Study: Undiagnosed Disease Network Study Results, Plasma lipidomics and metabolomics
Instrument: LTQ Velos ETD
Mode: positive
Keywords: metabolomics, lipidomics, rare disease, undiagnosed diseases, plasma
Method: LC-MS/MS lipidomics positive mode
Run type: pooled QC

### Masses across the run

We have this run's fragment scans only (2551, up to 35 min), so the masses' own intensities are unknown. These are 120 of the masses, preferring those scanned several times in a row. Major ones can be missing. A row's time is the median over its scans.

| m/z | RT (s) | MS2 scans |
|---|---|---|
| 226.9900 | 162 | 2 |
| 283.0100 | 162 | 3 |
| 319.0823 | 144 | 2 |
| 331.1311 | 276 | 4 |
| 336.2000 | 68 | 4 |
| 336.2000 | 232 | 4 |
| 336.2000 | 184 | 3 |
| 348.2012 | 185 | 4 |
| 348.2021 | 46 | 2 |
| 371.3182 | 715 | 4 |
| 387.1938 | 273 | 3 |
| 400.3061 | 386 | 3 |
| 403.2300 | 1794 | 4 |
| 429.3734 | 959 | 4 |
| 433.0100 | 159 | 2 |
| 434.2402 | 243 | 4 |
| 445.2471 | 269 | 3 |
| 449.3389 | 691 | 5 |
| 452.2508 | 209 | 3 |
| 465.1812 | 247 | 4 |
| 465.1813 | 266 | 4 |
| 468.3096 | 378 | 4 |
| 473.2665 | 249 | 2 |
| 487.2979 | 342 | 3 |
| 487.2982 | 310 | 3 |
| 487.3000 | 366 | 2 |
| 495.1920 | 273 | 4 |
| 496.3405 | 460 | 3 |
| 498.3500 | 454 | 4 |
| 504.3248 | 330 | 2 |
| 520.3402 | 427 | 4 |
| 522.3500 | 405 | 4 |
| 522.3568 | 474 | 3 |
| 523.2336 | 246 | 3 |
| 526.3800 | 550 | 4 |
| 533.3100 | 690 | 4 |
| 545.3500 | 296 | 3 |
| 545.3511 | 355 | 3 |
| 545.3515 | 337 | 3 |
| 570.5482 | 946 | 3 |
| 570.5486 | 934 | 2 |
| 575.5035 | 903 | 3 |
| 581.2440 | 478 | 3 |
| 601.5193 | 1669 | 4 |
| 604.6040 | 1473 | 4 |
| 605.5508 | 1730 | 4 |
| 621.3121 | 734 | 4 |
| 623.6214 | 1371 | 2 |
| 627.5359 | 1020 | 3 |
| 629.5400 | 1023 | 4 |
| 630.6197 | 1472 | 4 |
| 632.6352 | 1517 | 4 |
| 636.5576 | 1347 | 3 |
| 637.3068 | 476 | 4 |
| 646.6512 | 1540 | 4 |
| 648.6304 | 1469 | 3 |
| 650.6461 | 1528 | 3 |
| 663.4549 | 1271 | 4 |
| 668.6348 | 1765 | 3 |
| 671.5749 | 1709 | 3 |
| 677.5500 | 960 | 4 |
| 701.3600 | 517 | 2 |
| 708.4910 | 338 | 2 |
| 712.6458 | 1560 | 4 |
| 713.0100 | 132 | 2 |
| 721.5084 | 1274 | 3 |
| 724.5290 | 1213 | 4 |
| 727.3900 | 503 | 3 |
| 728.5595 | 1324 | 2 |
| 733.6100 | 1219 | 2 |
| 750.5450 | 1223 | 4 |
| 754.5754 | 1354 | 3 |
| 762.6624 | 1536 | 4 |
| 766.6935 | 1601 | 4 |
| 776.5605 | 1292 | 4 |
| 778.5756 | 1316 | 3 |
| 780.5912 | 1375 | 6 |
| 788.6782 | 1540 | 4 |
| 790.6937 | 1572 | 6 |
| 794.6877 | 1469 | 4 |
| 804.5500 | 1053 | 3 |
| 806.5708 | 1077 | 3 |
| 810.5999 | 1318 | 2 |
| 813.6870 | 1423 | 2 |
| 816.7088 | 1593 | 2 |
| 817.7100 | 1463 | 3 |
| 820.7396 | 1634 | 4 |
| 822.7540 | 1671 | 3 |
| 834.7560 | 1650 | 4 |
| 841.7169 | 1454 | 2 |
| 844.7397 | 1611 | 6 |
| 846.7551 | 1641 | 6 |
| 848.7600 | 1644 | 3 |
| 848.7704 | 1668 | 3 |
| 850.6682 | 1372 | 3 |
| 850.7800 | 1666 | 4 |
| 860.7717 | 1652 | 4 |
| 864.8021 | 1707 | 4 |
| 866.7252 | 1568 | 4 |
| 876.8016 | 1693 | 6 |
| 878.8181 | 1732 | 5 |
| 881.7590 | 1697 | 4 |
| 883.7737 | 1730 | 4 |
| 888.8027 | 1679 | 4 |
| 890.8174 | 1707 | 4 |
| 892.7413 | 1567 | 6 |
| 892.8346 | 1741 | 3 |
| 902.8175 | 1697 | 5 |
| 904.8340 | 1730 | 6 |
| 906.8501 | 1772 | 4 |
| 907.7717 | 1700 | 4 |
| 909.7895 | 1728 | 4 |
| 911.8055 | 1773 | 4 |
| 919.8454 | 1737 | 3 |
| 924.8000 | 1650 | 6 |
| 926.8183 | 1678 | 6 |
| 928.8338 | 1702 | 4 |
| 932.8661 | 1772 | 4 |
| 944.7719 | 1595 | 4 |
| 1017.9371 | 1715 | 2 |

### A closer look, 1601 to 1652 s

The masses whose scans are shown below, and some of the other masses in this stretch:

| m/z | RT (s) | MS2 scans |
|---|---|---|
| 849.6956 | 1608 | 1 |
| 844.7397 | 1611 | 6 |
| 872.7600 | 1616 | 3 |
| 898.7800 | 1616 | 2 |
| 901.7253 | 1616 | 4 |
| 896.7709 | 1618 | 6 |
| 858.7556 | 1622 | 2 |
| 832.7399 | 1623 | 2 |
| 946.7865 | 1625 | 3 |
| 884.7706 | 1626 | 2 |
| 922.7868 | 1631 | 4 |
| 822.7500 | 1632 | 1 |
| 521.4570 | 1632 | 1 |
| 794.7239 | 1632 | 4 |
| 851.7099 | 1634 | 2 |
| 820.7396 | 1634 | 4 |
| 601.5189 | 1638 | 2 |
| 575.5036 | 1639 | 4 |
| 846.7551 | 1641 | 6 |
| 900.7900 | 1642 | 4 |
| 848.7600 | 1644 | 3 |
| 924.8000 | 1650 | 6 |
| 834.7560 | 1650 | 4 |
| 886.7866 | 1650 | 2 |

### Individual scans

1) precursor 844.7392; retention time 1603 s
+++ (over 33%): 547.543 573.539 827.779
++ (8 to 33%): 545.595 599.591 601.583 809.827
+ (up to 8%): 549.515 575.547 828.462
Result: Tentative composition C53H98NO6+. This scan alone may not settle the call. Some main peaks are unassigned, so the spectrum may be mixed.

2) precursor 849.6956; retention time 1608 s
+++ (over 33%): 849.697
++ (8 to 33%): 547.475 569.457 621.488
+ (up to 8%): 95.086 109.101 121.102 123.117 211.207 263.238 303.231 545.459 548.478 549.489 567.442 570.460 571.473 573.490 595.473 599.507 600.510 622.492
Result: Tentative composition C53H94NaO6+.
Peaks: 849.697 = precursor | 621.488 = C39H66NaO4+ | 599.507 = C39H67O4+ | 573.490 = C37H65O4+ | 547.475 = C35H63O4+ | 545.459 = C35H61O4+ | 303.231 = C18H32NaO2+ | 263.238 = C18H31O+ | 211.207 = C14H27O+ | 123.117 = C9H15+ | 109.101 = C8H13+ | 95.086 = C7H11+

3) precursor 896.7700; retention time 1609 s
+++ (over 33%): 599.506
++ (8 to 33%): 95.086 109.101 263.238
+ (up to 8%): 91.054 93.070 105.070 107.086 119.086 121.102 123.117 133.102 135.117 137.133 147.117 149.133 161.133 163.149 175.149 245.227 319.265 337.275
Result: [M+NH4]+ of TG 54:6, C57H98O6 (rule-based lipid annotation).
Peaks: 599.506 = C39H67O4+ | 337.275 = C21H37O3+ | 263.238 = C18H31O+ | 245.227 = C18H29+ | 175.149 = C13H19+ | 163.149 = C12H19+ | 161.133 = C12H17+ | 137.133 = C10H17+ | 135.117 = C10H15+ | 133.102 = C10H13+ | 123.117 = C9H15+ | 121.102 = C9H13+ | 109.101 = C8H13+ | 95.086 = C7H11+ | 93.070 = C7H9+

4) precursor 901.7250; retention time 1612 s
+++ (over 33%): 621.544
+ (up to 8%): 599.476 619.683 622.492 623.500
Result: Elutes with scan 3, and together they fit one molecule, C57H98O6, as [M+NH4]+ there and [M+Na]+ here. That would make the ion C57H98NaO6+.

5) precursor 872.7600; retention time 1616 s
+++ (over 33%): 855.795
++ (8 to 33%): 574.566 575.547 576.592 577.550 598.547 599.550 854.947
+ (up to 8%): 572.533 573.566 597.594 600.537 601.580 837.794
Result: Ion formula C55H100NO6+; adduct and structure open. What was isolated is the M+2 isotope of that ion.

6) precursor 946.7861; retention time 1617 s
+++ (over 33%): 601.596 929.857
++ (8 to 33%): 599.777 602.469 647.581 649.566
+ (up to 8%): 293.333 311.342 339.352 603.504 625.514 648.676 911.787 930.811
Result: Likely formula C61H100O6 ([M+NH4]+, ion C61H104NO6+).
Peaks: 649.566 = C40H75NO5+• | 602.469 = C41H62O3+• | 601.596 = C41H77O2+

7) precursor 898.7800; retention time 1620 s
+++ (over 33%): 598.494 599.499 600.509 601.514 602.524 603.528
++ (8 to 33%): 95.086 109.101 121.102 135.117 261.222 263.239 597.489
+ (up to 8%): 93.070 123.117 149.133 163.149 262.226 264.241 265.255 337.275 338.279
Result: Ion formula C57H102NO6+; adduct and structure open. What was isolated is the M+2 isotope of that ion.

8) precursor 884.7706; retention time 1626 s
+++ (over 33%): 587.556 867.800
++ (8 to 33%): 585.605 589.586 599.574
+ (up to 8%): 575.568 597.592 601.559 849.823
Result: Tentative composition C56H102NO6+. This scan alone may not settle the call. Some main peaks are unassigned, so the spectrum may be mixed.

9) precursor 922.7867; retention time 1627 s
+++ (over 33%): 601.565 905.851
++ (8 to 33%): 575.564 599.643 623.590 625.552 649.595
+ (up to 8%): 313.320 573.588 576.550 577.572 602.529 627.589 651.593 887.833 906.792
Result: Tentative composition C59H104NO6+.

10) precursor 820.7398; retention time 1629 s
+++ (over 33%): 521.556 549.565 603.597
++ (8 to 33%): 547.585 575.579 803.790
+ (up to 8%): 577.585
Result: Tentative composition C51H98NO6+. This scan alone may not settle the call.
Peaks: 575.579 = C39H75O2+ | 547.585 = C38H75O+

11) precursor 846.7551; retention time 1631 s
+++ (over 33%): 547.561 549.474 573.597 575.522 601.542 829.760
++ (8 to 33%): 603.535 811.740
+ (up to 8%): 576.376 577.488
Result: Tentative composition C53H100NO6+.

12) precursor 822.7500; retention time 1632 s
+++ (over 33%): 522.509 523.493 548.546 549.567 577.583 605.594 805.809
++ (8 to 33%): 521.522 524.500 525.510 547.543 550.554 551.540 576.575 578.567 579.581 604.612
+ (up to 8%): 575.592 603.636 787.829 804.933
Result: Tentative composition C51H98NO6+. What was isolated is the M+2 isotope of that ion.

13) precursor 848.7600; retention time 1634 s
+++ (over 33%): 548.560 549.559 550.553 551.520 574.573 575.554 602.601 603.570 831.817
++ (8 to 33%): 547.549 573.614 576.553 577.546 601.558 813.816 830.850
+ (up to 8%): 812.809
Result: Tentative composition C53H100NO6+. What was isolated is the M+2 isotope of that ion.

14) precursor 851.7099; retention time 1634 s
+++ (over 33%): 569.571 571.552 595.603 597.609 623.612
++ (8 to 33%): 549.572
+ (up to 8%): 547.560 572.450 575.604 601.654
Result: Ion formula C53H96NaO6+; adduct and structure open. This scan alone may not settle the call.

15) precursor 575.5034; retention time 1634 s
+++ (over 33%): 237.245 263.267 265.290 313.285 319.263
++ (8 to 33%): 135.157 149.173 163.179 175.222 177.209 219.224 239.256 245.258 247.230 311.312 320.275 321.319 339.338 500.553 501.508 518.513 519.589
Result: Tentative composition C37H67O4+.

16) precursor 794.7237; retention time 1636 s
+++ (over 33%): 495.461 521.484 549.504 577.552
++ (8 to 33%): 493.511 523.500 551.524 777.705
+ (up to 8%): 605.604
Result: Tentative composition C49H96NO6+. This scan alone may not settle the call.

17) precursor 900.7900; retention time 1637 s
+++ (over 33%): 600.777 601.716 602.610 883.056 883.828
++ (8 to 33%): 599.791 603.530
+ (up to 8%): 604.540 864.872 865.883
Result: Tentative composition C57H104NO6+. What was isolated is the M+2 isotope of that ion.

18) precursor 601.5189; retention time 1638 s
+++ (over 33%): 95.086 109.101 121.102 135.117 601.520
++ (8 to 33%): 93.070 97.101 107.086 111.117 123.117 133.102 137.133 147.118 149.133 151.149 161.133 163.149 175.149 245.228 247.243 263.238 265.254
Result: Likely formula C39H70O5 ([M+H-H2O]+, ion C39H69O4+).
Peaks: 601.520 = precursor | 265.254 = C18H33O+ | 263.238 = C18H31O+ | 247.243 = C18H31+ | 245.228 = C18H29+ | 175.149 = C13H19+ | 163.149 = C12H19+ | 161.133 = C12H17+ | 151.149 = C11H19+ | 149.133 = C11H17+ | 147.118 = C11H15+ | 137.133 = C10H17+ | 135.117 = C10H15+ | 133.102 = C10H13+ | 123.117 = C9H15+ | 121.102 = C9H13+ | 111.117 = C8H15+ | 109.101 = C8H13+ | 107.086 = C8H11+ | 97.101 = C7H13+ | 95.086 = C7H11+ | 93.070 = C7H9+

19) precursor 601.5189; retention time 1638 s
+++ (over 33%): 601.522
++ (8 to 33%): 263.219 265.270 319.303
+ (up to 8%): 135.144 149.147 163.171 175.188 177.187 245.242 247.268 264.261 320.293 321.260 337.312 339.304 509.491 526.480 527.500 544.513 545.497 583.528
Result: Tentative composition C39H69O4+. This scan alone may not settle the call.

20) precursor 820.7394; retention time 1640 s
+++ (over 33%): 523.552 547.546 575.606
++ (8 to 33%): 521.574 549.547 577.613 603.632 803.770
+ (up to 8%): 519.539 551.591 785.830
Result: Ion formula C51H98NO6+; adduct and structure open. This scan alone may not settle the call.

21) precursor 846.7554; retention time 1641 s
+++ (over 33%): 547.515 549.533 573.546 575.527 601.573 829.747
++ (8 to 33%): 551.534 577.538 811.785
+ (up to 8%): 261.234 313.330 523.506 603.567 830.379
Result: Tentative composition C53H100NO6+.

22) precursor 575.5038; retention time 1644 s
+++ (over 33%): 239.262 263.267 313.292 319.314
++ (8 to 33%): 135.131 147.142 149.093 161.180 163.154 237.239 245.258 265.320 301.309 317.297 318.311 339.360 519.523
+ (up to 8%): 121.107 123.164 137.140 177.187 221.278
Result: Ion formula C37H67O4+; adduct and structure open. This scan alone may not settle the call.

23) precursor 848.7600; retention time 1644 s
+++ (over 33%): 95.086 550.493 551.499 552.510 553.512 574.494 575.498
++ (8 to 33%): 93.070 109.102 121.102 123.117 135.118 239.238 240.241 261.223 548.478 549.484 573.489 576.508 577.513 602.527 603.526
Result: Ion formula C53H100NO6+; adduct and structure open. What was isolated is the M+2 isotope of that ion.

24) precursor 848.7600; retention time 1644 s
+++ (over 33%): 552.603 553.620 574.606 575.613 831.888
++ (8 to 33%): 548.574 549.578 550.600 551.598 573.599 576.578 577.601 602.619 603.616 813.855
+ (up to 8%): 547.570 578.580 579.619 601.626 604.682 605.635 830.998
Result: Tentative composition C53H100NO6+. What was isolated is the M+2 isotope of that ion.

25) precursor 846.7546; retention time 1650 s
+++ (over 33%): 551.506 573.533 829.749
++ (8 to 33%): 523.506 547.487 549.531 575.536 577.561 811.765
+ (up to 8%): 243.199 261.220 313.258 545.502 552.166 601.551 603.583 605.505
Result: Tentative composition C53H100NO6+.
Peaks: 551.506 = C35H67O4+

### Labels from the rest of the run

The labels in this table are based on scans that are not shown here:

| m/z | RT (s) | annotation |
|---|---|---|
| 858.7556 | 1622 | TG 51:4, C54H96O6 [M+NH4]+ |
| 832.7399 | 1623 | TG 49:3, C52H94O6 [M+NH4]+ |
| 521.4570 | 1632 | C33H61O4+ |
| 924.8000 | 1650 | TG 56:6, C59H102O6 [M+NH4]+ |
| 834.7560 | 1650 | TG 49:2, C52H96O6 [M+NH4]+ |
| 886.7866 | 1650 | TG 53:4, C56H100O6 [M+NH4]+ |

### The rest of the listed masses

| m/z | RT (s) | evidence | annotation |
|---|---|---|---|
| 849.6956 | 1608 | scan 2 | tentatively C53H94NaO6+ |
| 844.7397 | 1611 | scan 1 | tentatively C53H98NO6+ (the spectrum may be mixed) |
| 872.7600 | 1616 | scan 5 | perhaps an isotope peak of C55H100NO6+ |
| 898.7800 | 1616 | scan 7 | perhaps an isotope peak of C57H102NO6+ |
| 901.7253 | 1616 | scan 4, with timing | probably [M+Na]+ of the molecule that gives 896.7709 (TG 54:6) |
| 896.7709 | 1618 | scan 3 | TG 54:6, C57H98O6 [M+NH4]+ |
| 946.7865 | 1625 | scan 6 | probably C61H100O6 [M+NH4]+ |
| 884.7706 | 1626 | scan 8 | tentatively C56H102NO6+ (the spectrum may be mixed) |
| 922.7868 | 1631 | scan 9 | tentatively C59H104NO6+ |
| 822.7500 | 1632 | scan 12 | perhaps an isotope peak of C51H98NO6+ |
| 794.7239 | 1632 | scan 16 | tentatively C49H96NO6+ |
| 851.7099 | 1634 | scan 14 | probably C53H96NaO6+ |
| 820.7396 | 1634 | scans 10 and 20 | tentatively C51H98NO6+ |
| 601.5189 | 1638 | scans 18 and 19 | probably C39H70O5 [M+H-H2O]+ |
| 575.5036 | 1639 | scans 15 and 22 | tentatively C37H67O4+ |
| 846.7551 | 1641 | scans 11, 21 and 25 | tentatively C53H100NO6+ |
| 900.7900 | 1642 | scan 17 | perhaps an isotope peak of C57H104NO6+ |
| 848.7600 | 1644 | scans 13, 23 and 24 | perhaps an isotope peak of C53H100NO6+ |

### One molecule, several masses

- At 1618 s, 2 masses probably come from one molecule, TG 54:6 (C57H98O6): 896.7709 [M+NH4]+ and 901.7253 [M+Na]+.